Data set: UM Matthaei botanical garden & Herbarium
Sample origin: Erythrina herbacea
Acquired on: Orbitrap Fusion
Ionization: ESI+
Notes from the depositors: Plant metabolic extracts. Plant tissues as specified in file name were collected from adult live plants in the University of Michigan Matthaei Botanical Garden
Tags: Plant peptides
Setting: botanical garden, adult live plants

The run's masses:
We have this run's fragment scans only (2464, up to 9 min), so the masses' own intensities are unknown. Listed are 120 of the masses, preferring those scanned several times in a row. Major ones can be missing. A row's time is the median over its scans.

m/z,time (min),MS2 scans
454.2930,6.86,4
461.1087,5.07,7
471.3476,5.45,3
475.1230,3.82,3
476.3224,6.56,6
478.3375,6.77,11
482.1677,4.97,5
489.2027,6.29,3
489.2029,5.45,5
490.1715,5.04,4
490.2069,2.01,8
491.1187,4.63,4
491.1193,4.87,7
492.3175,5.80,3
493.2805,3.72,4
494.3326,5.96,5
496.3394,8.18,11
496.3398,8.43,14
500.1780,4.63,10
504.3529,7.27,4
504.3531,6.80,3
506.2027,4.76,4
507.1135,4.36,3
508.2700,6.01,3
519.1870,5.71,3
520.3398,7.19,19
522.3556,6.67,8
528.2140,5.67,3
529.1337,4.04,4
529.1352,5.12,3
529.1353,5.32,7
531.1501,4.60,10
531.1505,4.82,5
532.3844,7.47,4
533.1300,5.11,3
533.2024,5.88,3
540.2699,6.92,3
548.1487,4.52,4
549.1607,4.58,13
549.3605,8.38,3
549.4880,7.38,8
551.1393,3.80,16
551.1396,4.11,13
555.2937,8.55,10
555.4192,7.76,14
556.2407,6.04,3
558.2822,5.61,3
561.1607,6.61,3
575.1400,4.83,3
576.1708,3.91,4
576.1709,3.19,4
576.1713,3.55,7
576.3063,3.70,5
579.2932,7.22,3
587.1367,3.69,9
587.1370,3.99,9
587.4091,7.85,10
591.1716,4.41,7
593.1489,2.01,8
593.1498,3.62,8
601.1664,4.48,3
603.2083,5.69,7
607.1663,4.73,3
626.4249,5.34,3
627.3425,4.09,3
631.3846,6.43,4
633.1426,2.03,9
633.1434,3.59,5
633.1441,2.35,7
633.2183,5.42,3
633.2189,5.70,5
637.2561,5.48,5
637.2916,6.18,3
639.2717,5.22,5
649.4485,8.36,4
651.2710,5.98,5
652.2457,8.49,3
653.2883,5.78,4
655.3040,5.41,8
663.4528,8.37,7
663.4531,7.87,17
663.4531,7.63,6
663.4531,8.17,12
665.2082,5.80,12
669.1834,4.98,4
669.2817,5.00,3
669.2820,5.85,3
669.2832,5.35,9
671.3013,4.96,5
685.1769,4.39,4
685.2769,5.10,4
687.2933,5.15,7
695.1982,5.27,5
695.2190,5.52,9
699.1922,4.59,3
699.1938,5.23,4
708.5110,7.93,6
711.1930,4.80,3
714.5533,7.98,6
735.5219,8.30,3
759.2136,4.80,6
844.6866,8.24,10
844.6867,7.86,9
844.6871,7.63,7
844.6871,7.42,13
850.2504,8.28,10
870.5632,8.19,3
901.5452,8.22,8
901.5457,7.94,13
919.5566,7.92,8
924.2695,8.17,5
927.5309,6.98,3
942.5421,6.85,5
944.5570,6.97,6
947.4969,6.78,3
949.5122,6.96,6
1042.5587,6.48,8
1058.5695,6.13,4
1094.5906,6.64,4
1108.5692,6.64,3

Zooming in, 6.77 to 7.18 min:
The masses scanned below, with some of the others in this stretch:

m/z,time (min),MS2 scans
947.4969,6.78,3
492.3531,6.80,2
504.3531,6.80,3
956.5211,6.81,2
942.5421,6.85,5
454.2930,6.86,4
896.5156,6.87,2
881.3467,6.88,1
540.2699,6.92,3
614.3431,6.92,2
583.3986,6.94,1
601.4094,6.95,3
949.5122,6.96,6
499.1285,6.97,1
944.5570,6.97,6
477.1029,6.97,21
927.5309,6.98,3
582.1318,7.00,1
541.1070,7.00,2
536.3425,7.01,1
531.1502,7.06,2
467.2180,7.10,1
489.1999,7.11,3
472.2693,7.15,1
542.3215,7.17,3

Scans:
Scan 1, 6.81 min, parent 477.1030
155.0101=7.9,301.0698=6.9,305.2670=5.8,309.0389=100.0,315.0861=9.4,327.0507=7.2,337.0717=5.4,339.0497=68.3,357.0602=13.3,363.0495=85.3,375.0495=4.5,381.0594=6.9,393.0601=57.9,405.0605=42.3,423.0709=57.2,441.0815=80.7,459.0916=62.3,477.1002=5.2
The ion is C22H21O12+. Estimated probability 0.98.
Annotated peaks:
309.0389 = C17H9O6+ (C5H12O6 lost)
315.0861 = C17H15O6+ (C5H6O6 lost)
327.0507 = C17H11O7+ (C5H10O5 lost)
337.0717 = C19H13O6+ (C3H8O6 lost)
339.0497 = C18H11O7+ (C4H10O5 lost)
357.0602 = C18H13O8+ (C4H8O4 lost)
363.0495 = C20H11O7+
375.0495 = C21H11O7+
393.0601 = C21H13O8+
405.0605 = C22H13O8+
423.0709 = C22H15O9+ (3 H2O lost)
441.0815 = C22H17O10+ (2 H2O lost)
459.0916 = C22H19O11+ (H2O lost)
477.1002 = precursor

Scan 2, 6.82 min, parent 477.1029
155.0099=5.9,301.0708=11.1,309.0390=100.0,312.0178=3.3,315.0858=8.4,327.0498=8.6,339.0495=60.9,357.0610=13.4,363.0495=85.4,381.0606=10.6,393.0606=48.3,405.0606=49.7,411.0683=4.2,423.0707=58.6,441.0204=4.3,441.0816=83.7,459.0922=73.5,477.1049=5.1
The ion is C22H21O12+. Estimated probability 0.98.
Annotated peaks:
301.0708 = C16H13O6+ (C6H8O6 lost)
309.0390 = C17H9O6+ (C5H12O6 lost)
315.0858 = C17H15O6+ (C5H6O6 lost)
327.0498 = C17H11O7+ (C5H10O5 lost)
339.0495 = C18H11O7+ (C4H10O5 lost)
357.0610 = C18H13O8+ (C4H8O4 lost)
363.0495 = C20H11O7+
381.0606 = C20H13O8+
393.0606 = C21H13O8+
405.0606 = C22H13O8+
423.0707 = C22H15O9+ (3 H2O lost)
441.0816 = C22H17O10+ (2 H2O lost)
459.0922 = C22H19O11+ (H2O lost)
477.1049 = precursor

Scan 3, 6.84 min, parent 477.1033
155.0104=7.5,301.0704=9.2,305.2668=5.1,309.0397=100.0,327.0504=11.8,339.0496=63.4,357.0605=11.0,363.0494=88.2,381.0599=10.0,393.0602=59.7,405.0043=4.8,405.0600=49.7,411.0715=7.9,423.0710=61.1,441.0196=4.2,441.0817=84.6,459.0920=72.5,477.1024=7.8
The ion is C22H21O12+. Estimated probability 0.98.
Annotated peaks:
301.0704 = C16H13O6+ (C6H8O6 lost)
309.0397 = C17H9O6+ (C5H12O6 lost)
327.0504 = C17H11O7+ (C5H10O5 lost)
339.0496 = C18H11O7+ (C4H10O5 lost)
357.0605 = C18H13O8+ (C4H8O4 lost)
363.0494 = C20H11O7+
381.0599 = C20H13O8+
393.0602 = C21H13O8+
405.0600 = C22H13O8+
411.0715 = C21H15O9+
423.0710 = C22H15O9+ (3 H2O lost)
441.0817 = C22H17O10+ (2 H2O lost)
459.0920 = C22H19O11+ (H2O lost)
477.1024 = precursor

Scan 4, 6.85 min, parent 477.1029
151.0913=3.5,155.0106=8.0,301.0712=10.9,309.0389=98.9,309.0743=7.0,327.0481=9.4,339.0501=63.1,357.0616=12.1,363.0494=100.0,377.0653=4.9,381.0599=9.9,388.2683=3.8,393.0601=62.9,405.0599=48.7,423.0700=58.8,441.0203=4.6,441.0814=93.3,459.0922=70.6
Ion C22H21O12+, likely [M+H]+ of C22H20O12; structure open. Estimated probability 0.98. Class: Anthracenes.
Annotated peaks:
301.0712 = C16H13O6+ (C6H8O6 lost)
309.0389 = C17H9O6+ (C5H12O6 lost)
339.0501 = C18H11O7+ (C4H10O5 lost)
357.0616 = C18H13O8+ (C4H8O4 lost)
363.0494 = C20H11O7+
377.0653 = C21H13O7+
381.0599 = C20H13O8+
393.0601 = C21H13O8+
405.0599 = C22H13O8+
441.0814 = C22H17O10+ (2 H2O lost)
459.0922 = C22H19O11+ (H2O lost)

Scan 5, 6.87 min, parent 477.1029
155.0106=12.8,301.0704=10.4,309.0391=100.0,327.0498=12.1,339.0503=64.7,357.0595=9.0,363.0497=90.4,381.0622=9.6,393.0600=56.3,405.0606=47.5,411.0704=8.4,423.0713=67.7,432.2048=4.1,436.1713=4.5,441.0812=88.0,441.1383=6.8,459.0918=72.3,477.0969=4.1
The ion is C22H21O12+. Estimated probability 0.98. Class: Anthracenes.
Annotated peaks:
301.0704 = C16H13O6+ (C6H8O6 lost)
309.0391 = C17H9O6+ (C5H12O6 lost)
327.0498 = C17H11O7+ (C5H10O5 lost)
339.0503 = C18H11O7+ (C4H10O5 lost)
363.0497 = C20H11O7+
393.0600 = C21H13O8+
405.0606 = C22H13O8+
411.0704 = C21H15O9+
423.0713 = C22H15O9+ (3 H2O lost)
441.0812 = C22H17O10+ (2 H2O lost)
459.0918 = C22H19O11+ (H2O lost)

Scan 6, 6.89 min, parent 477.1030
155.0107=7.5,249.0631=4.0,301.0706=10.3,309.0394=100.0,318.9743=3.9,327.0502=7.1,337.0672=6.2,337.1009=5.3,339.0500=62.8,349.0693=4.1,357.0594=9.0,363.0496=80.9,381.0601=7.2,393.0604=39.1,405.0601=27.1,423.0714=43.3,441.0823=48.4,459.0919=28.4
Ion C22H21O12+, likely [M+H]+ of C22H20O12; structure open. Estimated probability 0.98. Class: Anthracenes.
Annotated peaks:
301.0706 = C16H13O6+ (C6H8O6 lost)
309.0394 = C17H9O6+ (C5H12O6 lost)
327.0502 = C17H11O7+ (C5H10O5 lost)
339.0500 = C18H11O7+ (C4H10O5 lost)
363.0496 = C20H11O7+
381.0601 = C20H13O8+
393.0604 = C21H13O8+
405.0601 = C22H13O8+
423.0714 = C22H15O9+ (3 H2O lost)
441.0823 = C22H17O10+ (2 H2O lost)
459.0919 = C22H19O11+ (H2O lost)

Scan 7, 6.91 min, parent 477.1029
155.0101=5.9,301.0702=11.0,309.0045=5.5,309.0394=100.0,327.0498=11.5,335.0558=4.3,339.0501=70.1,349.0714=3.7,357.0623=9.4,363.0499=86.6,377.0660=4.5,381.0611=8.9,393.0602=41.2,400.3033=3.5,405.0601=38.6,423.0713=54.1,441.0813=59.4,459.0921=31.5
The ion is C22H21O12+. Estimated probability 0.98.
Annotated peaks:
301.0702 = C16H13O6+ (C6H8O6 lost)
309.0394 = C17H9O6+ (C5H12O6 lost)
327.0498 = C17H11O7+ (C5H10O5 lost)
335.0558 = C19H11O6+
339.0501 = C18H11O7+ (C4H10O5 lost)
363.0499 = C20H11O7+
377.0660 = C21H13O7+
381.0611 = C20H13O8+
393.0602 = C21H13O8+
405.0601 = C22H13O8+
423.0713 = C22H15O9+ (3 H2O lost)
441.0813 = C22H17O10+ (2 H2O lost)
459.0921 = C22H19O11+ (H2O lost)

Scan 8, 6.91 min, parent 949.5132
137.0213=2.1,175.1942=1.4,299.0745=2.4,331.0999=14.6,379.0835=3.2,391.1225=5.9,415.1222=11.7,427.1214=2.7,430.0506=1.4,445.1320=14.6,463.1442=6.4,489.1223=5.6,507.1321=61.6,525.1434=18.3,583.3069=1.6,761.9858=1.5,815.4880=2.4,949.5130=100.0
C48H78O17, [M+Na]+: CC1OC(OC2C(OC3C(OC4CCC5(C)C(CCC6(C)C5CC=C5C7CC(C)(C)CC(O)C7(C)CCC56C)C4(C)C)OC(C(=O)O)C(O)C3O)OC(CO)C(O)C2O)C(O)C(O)C1O or an isomer (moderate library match).
Annotated peaks:
137.0213 = C5H6NaO3+
299.0745 = C11H16NaO8+
331.0999 = C12H20NaO9+
391.1225 = C14H24NaO11+
415.1222 = C16H24NaO11+
427.1214 = C17H24NaO11+
445.1320 = C17H26NaO12+
463.1442 = C19H27O13+
489.1223 = C18H26NaO14+
507.1321 = C18H28NaO15+
525.1434 = C18H30NaO16+
949.5130 = precursor

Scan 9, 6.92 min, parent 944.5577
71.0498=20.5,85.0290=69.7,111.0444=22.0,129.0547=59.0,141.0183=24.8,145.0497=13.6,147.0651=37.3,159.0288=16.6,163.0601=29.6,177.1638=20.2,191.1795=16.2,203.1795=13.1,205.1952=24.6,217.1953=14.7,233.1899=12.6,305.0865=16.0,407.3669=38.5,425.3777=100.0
Comes out with scan 8, and the two masses fit one molecule, C48H78O17, as [M+Na]+ there and [M+NH4]+ here. C48H78O17, [M+NH4]+, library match (level 2). SMILES CC1OC(OC2C(OC3C(OC4CCC5(C)C(CCC6(C)C5CC=C5C7CC(C)(C)CC(O)C7(C)CCC56C)C4(C)C)OC(C(=O)O)C(O)C3O)OC(CO)C(O)C2O)C(O)C(O)C1O No standard was run, so an isomer is possible.
Annotated peaks:
71.0498 = C4H7O+
85.0290 = C4H5O2+
111.0444 = C6H7O2+
129.0547 = C6H9O3+
141.0183 = C6H5O4+
145.0497 = C6H9O4+
147.0651 = C6H11O4+
159.0288 = C6H7O5+
163.0601 = C6H11O5+
177.1638 = C13H21+
191.1795 = C14H23+
203.1795 = C15H23+
205.1952 = C15H25+
217.1953 = C16H25+
233.1899 = C16H25O+
305.0865 = C12H17O9+
407.3669 = C30H47+
425.3777 = C30H49O+

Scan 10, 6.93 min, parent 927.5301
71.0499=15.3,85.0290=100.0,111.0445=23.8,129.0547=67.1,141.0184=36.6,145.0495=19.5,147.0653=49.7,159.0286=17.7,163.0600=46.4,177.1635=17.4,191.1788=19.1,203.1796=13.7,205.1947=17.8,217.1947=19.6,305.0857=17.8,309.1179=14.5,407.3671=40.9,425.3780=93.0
Appears at about the same time as scan 9, and the two masses fit one molecule, C48H78O17, as [M+NH4]+ there and [M+H]+ here. CC1OC(OC2C(OC3C(OC4CCC5(C)C(CCC6(C)C5CC=C5C7CC(C)(C)CC(O)C7(C)CCC56C)C4(C)C)OC(C(=O)O)C(O)C3O)OC(CO)C(O)C2O)C(O)C(O)C1O or a close isomer (C48H78O17, [M+H]+). Estimated probability 0.90. Class: Organooxygen compounds.
Possible structures for C48H78O17 [M+H]+ (probability):
CC1OC(OC2C(OC3C(OC4CCC5(C)C(CCC6(C)C5CC=C5C7CC(C)(C)CC(O)C7(C)CCC56C)C4(C)C)OC(C(=O)O)C(O)C3O)OC(CO)C(O)C2O)C(O)C(O)C1O (0.26)
other (0.74)
Annotated peaks:
71.0499 = C4H7O+
85.0290 = C4H5O2+
111.0445 = C6H7O2+
129.0547 = C6H9O3+
141.0184 = C6H5O4+
145.0495 = C6H9O4+
147.0653 = C6H11O4+
159.0286 = C6H7O5+
163.0600 = C6H11O5+
177.1635 = C13H21+
191.1788 = C14H23+
203.1796 = C15H23+
205.1947 = C15H25+
217.1947 = C16H25+
309.1179 = C12H21O9+
407.3671 = C30H47+
425.3780 = C30H49O+

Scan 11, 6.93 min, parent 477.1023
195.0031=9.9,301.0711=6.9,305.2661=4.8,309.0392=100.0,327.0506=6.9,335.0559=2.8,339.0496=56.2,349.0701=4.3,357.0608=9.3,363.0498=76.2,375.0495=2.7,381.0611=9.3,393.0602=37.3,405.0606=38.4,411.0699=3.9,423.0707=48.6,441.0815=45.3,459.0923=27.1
The ion is C22H21O12+. Estimated probability 0.98.
Annotated peaks:
301.0711 = C16H13O6+ (C6H8O6 lost)
309.0392 = C17H9O6+ (C5H12O6 lost)
327.0506 = C17H11O7+ (C5H10O5 lost)
339.0496 = C18H11O7+ (C4H10O5 lost)
349.0701 = C20H13O6+
357.0608 = C18H13O8+ (C4H8O4 lost)
363.0498 = C20H11O7+
381.0611 = C20H13O8+
393.0602 = C21H13O8+
405.0606 = C22H13O8+
423.0707 = C22H15O9+ (3 H2O lost)
441.0815 = C22H17O10+ (2 H2O lost)
459.0923 = C22H19O11+ (H2O lost)

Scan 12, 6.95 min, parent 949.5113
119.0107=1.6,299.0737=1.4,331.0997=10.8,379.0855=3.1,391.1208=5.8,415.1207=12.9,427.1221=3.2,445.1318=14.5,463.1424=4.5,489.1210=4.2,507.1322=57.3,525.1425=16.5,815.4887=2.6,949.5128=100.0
Elutes with scan 9, and the two masses fit one molecule, C48H78O17, as [M+NH4]+ there and [M+Na]+ here. C48H78O17, [M+Na]+: CC1OC(OC2C(OC3C(OC4CCC5(C)C(CCC6(C)C5CC=C5C7CC(C)(C)CC(O)C7(C)CCC56C)C4(C)C)OC(C(=O)O)C(O)C3O)OC(CO)C(O)C2O)C(O)C(O)C1O or an isomer (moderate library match).
Annotated peaks:
119.0107 = C5H4NaO2+
299.0737 = C11H16NaO8+
331.0997 = C12H20NaO9+
379.0855 = C12H20NaO12+
391.1208 = C14H24NaO11+
415.1207 = C16H24NaO11+
427.1221 = C17H24NaO11+
445.1318 = C17H26NaO12+
463.1424 = C17H28NaO13+
489.1210 = C18H26NaO14+
507.1322 = C18H28NaO15+
525.1425 = C18H30NaO16+
949.5128 = precursor

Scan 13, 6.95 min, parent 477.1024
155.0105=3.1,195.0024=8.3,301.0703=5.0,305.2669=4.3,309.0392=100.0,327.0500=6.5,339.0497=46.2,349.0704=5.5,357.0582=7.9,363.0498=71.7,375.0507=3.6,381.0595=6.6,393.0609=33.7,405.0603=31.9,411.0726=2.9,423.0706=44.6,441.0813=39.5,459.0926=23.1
The ion is C22H21O12+. Estimated probability 0.98.
Annotated peaks:
301.0703 = C16H13O6+ (C6H8O6 lost)
309.0392 = C17H9O6+ (C5H12O6 lost)
327.0500 = C17H11O7+ (C5H10O5 lost)
339.0497 = C18H11O7+ (C4H10O5 lost)
349.0704 = C20H13O6+
363.0498 = C20H11O7+
393.0609 = C21H13O8+
405.0603 = C22H13O8+
423.0706 = C22H15O9+ (3 H2O lost)
441.0813 = C22H17O10+ (2 H2O lost)
459.0926 = C22H19O11+ (H2O lost)

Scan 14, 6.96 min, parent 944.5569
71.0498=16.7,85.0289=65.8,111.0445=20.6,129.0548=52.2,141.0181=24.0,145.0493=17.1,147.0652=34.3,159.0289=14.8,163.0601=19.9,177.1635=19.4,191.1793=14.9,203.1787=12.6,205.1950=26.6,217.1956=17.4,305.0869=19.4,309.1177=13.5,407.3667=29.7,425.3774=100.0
Appears at about the same time as scan 8, and the two masses fit one molecule, C48H78O17, as [M+Na]+ there and [M+NH4]+ here. C48H78O17, [M+NH4]+, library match (level 2). SMILES CC1OC(OC2C(OC3C(OC4CCC5(C)C(CCC6(C)C5CC=C5C7CC(C)(C)CC(O)C7(C)CCC56C)C4(C)C)OC(C(=O)O)C(O)C3O)OC(CO)C(O)C2O)C(O)C(O)C1O A positional isomer or stereoisomer could give the same spectrum.
Annotated peaks:
71.0498 = C4H7O+
85.0289 = C4H5O2+
111.0445 = C6H7O2+
129.0548 = C6H9O3+
141.0181 = C6H5O4+
145.0493 = C6H9O4+
147.0652 = C6H11O4+
159.0289 = C6H7O5+
163.0601 = C6H11O5+
177.1635 = C13H21+
191.1793 = C14H23+
203.1787 = C15H23+
205.1950 = C15H25+
217.1956 = C16H25+
305.0869 = C12H17O9+
309.1177 = C12H21O9+
407.3667 = C30H47+
425.3774 = C30H49O+

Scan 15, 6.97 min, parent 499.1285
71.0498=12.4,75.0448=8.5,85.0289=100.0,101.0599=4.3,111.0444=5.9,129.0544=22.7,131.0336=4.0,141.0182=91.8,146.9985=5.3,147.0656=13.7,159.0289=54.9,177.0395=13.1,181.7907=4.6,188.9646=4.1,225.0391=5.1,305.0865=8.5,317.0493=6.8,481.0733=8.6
The ion is C18H27O16+. Estimated probability 0.94.
Annotated peaks:
71.0498 = C4H7O+
75.0448 = C3H7O2+
85.0289 = C4H5O2+
101.0599 = C5H9O2+
111.0444 = C6H7O2+
129.0544 = C6H9O3+
131.0336 = C5H7O4+
141.0182 = C6H5O4+
147.0656 = C6H11O4+
159.0289 = C6H7O5+
177.0395 = C6H9O6+
225.0391 = C10H9O6+
305.0865 = C12H17O9+ (C6H10O7 lost)

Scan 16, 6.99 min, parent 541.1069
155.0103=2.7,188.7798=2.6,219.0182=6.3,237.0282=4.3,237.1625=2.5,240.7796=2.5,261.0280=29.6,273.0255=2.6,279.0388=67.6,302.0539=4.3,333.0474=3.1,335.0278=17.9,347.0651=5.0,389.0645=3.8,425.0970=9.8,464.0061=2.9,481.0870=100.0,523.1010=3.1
Neutral losses: C2H4O2 to 481.0870.

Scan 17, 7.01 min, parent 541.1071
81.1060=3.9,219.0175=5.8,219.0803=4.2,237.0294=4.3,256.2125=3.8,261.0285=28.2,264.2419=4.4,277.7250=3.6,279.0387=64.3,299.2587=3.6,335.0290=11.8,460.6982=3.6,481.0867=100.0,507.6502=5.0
Neutral losses: C2H4O2 to 481.0867.

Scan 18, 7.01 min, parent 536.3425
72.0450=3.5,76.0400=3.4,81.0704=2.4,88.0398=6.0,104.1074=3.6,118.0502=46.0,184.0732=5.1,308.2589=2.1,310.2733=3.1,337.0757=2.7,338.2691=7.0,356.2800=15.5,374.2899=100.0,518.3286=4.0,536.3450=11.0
Ion C26H50NO10+, likely [M+H]+ of C26H49NO10; structure open. Estimated probability 0.86.
Annotated peaks:
88.0398 = C3H6NO2+
118.0502 = C4H8NO3+
338.2691 = C20H36NO3+ (C6H14O7 lost)
356.2800 = C20H38NO4+ (C6H12O6 lost)
374.2899 = C20H40NO5+ (C6H10O5 lost)
536.3450 = precursor

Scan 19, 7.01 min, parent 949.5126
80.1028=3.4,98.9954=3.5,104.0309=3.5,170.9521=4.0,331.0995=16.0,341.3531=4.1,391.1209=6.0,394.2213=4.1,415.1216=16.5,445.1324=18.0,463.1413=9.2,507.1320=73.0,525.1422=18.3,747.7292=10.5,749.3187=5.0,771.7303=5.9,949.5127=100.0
Appears at about the same time as scan 9, and together they fit one molecule, C48H78O17, as [M+NH4]+ there and [M+Na]+ here. Tentatively CC1OC(OC2C(OC3C(OC4CCC5(C)C(CCC6(C)C5CC=C5C7CC(C)(C)CC(O)C7(C)CCC56C)C4(C)C)OC(C(=O)O)C(O)C3O)OC(CO)C(O)C2O)C(O)C(O)C1O or a related isomer (C48H78O17, [M+Na]+). Estimated probability 0.55.
Annotated peaks:
331.0995 = C12H20NaO9+
391.1209 = C14H24NaO11+
415.1216 = C16H24NaO11+
445.1324 = C17H26NaO12+
463.1413 = C17H28NaO13+
507.1320 = C18H28NaO15+
525.1422 = C18H30NaO16+
949.5127 = precursor

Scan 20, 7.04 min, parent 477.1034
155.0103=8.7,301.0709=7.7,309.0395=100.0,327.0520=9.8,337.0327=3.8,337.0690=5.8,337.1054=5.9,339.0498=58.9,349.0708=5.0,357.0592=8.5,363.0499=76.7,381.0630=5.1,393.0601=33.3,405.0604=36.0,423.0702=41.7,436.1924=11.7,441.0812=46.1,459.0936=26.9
Ion C22H21O12+, likely [M+H]+ of C22H20O12; structure open. Estimated probability 0.98. Class: Anthracenes.
Annotated peaks:
301.0709 = C16H13O6+ (C6H8O6 lost)
309.0395 = C17H9O6+ (C5H12O6 lost)
339.0498 = C18H11O7+ (C4H10O5 lost)
349.0708 = C20H13O6+
363.0499 = C20H11O7+
393.0601 = C21H13O8+
405.0604 = C22H13O8+
423.0702 = C22H15O9+ (3 H2O lost)
441.0812 = C22H17O10+ (2 H2O lost)
459.0936 = C22H19O11+ (H2O lost)

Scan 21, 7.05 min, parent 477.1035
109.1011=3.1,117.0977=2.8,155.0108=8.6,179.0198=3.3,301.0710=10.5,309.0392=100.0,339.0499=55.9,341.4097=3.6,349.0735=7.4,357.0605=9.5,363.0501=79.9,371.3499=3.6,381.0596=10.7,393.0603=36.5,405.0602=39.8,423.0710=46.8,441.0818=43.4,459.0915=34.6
Ion C22H21O12+, likely [M+H]+ of C22H20O12; structure open. Estimated probability 0.98.
Annotated peaks:
301.0710 = C16H13O6+ (C6H8O6 lost)
309.0392 = C17H9O6+ (C5H12O6 lost)
339.0499 = C18H11O7+ (C4H10O5 lost)
357.0605 = C18H13O8+ (C4H8O4 lost)
363.0501 = C20H11O7+
393.0603 = C21H13O8+
405.0602 = C22H13O8+
423.0710 = C22H15O9+ (3 H2O lost)
441.0818 = C22H17O10+ (2 H2O lost)
459.0915 = C22H19O11+ (H2O lost)

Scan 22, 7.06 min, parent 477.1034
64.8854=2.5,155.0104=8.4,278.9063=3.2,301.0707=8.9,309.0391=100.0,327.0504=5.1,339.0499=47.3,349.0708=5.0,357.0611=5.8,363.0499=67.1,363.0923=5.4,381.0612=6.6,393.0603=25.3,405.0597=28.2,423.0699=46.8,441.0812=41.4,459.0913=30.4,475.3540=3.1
Ion C22H21O12+, likely [M+H]+ of C22H20O12; structure open. Estimated probability 0.98.
Annotated peaks:
301.0707 = C16H13O6+ (C6H8O6 lost)
309.0391 = C17H9O6+ (C5H12O6 lost)
327.0504 = C17H11O7+ (C5H10O5 lost)
339.0499 = C18H11O7+ (C4H10O5 lost)
349.0708 = C20H13O6+
357.0611 = C18H13O8+ (C4H8O4 lost)
363.0499 = C20H11O7+
381.0612 = C20H13O8+
393.0603 = C21H13O8+
405.0597 = C22H13O8+
441.0812 = C22H17O10+ (2 H2O lost)
459.0913 = C22H19O11+ (H2O lost)

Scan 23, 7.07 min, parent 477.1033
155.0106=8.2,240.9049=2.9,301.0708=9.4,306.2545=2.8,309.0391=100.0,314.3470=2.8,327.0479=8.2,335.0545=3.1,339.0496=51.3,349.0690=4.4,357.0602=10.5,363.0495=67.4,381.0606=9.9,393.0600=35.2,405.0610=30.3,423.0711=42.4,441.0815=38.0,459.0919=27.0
Ion C22H21O12+, likely [M+H]+ of C22H20O12; structure open. Estimated probability 0.98. Class: Anthracenes.
Annotated peaks:
301.0708 = C16H13O6+ (C6H8O6 lost)
309.0391 = C17H9O6+ (C5H12O6 lost)
339.0496 = C18H11O7+ (C4H10O5 lost)
357.0602 = C18H13O8+ (C4H8O4 lost)
363.0495 = C20H11O7+
381.0606 = C20H13O8+
393.0600 = C21H13O8+
405.0610 = C22H13O8+
423.0711 = C22H15O9+ (3 H2O lost)
441.0815 = C22H17O10+ (2 H2O lost)
459.0919 = C22H19O11+ (H2O lost)

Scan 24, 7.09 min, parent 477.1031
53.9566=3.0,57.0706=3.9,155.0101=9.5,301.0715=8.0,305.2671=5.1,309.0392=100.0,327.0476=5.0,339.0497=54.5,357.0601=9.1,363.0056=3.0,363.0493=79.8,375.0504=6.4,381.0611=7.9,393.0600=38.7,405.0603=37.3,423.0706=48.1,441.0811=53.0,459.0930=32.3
The ion is C22H21O12+. Estimated probability 0.98.
Annotated peaks:
301.0715 = C16H13O6+ (C6H8O6 lost)
309.0392 = C17H9O6+ (C5H12O6 lost)
339.0497 = C18H11O7+ (C4H10O5 lost)
357.0601 = C18H13O8+ (C4H8O4 lost)
363.0493 = C20H11O7+
375.0504 = C21H11O7+
381.0611 = C20H13O8+
393.0600 = C21H13O8+
405.0603 = C22H13O8+
423.0706 = C22H15O9+ (3 H2O lost)
441.0811 = C22H17O10+ (2 H2O lost)
459.0930 = C22H19O11+ (H2O lost)

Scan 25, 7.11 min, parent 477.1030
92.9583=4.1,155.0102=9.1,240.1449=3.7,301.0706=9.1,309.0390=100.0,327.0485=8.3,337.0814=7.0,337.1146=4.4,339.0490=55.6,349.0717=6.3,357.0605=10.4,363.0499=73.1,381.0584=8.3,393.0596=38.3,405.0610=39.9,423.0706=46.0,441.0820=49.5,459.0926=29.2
Ion C22H21O12+, likely [M+H]+ of C22H20O12; structure open. Estimated probability 0.98.
Annotated peaks:
301.0706 = C16H13O6+ (C6H8O6 lost)
309.0390 = C17H9O6+ (C5H12O6 lost)
349.0717 = C20H13O6+
357.0605 = C18H13O8+ (C4H8O4 lost)
363.0499 = C20H11O7+
405.0610 = C22H13O8+
423.0706 = C22H15O9+ (3 H2O lost)
441.0820 = C22H17O10+ (2 H2O lost)
459.0926 = C22H19O11+ (H2O lost)

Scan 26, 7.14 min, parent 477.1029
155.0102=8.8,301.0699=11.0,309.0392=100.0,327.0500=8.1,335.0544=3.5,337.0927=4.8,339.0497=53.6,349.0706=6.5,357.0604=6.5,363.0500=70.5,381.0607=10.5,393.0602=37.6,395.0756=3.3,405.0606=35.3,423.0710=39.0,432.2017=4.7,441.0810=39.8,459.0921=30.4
The ion is C22H21O12+. Estimated probability 0.98.
Annotated peaks:
309.0392 = C17H9O6+ (C5H12O6 lost)
327.0500 = C17H11O7+ (C5H10O5 lost)
337.0927 = C16H17O8+ (C6H4O4 lost)
339.0497 = C18H11O7+ (C4H10O5 lost)
349.0706 = C20H13O6+
357.0604 = C18H13O8+ (C4H8O4 lost)
363.0500 = C20H11O7+
381.0607 = C20H13O8+
393.0602 = C21H13O8+
405.0606 = C22H13O8+
423.0710 = C22H15O9+ (3 H2O lost)
441.0810 = C22H17O10+ (2 H2O lost)
459.0921 = C22H19O11+ (H2O lost)

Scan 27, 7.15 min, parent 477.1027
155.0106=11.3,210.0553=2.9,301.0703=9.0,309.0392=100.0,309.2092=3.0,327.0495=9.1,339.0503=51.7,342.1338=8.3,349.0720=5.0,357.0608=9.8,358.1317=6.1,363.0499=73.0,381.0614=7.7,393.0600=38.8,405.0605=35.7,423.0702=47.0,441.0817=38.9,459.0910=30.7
The ion is C22H21O12+. Estimated probability 0.98. Class: Anthracenes.
Annotated peaks:
301.0703 = C16H13O6+ (C6H8O6 lost)
309.0392 = C17H9O6+ (C5H12O6 lost)
327.0495 = C17H11O7+ (C5H10O5 lost)
339.0503 = C18H11O7+ (C4H10O5 lost)
349.0720 = C20H13O6+
357.0608 = C18H13O8+ (C4H8O4 lost)
363.0499 = C20H11O7+
381.0614 = C20H13O8+
393.0600 = C21H13O8+
405.0605 = C22H13O8+
423.0702 = C22H15O9+ (3 H2O lost)
441.0817 = C22H17O10+ (2 H2O lost)

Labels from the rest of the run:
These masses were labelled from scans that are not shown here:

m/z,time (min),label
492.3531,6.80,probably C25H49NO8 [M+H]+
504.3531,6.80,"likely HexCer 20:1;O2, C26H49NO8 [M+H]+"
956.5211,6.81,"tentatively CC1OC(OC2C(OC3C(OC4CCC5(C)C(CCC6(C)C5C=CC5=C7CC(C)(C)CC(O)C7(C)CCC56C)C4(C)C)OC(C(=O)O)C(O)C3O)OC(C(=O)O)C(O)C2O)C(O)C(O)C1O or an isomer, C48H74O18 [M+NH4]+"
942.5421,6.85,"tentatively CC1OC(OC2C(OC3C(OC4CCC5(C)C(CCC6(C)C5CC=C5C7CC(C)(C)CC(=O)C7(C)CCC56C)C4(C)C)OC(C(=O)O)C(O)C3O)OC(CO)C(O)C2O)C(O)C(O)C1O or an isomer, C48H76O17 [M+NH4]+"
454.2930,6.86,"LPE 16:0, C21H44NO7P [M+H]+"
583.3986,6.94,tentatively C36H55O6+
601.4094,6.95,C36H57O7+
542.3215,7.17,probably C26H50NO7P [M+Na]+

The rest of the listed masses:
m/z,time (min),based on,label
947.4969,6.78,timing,probably [M+Na]+ of the molecule that gives 942.5421 (C48H76O17)
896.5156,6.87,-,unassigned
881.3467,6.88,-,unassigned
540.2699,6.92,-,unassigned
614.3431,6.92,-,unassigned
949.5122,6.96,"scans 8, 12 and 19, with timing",probably [M+Na]+ of the molecule that gives 927.5309 (C48H78O17)
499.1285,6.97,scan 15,C18H27O16+
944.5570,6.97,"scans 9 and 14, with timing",probably [M+NH4]+ of the molecule that gives 927.5309 (C48H78O17)
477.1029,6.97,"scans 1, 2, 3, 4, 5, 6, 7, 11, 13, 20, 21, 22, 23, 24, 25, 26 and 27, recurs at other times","probably C22H20O12 [M+H]+ (perhaps background, or a peak's tail)"
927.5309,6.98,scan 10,"CC1OC(OC2C(OC3C(OC4CCC5(C)C(CCC6(C)C5CC=C5C7CC(C)(C)CC(O)C7(C)CCC56C)C4(C)C)OC(C(=O)O)C(O)C3O)OC(CO)C(O)C2O)C(O)C(O)C1O or an isomer, C48H78O17 [M+H]+"
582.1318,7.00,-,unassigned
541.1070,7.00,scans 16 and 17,unassigned
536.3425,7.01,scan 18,probably C26H49NO10 [M+H]+
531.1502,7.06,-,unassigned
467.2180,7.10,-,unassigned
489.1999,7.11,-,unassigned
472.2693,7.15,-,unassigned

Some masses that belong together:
- At 6.85 min, 2 masses probably come from one molecule, tentatively CC1OC(OC2C(OC3C(OC4CCC5(C)C(CCC6(C)C5CC=C5C7CC(C)(C)CC(=O)C7(C)CCC56C)C4(C)C)OC(C(=O)O)C(O)C3O)OC(CO)C(O)C2O)C(O)C(O)C1O or an isomer (C48H76O17): 942.5421 [M+NH4]+ and 947.4969 [M+Na]+.
- At 6.98 min, 3 masses probably come from one molecule, CC1OC(OC2C(OC3C(OC4CCC5(C)C(CCC6(C)C5CC=C5C7CC(C)(C)CC(O)C7(C)CCC56C)C4(C)C)OC(C(=O)O)C(O)C3O)OC(CO)C(O)C2O)C(O)C(O)C1O or an isomer (C48H78O17): 927.5309 [M+H]+, 949.5122 [M+Na]+ and 944.5570 [M+NH4]+.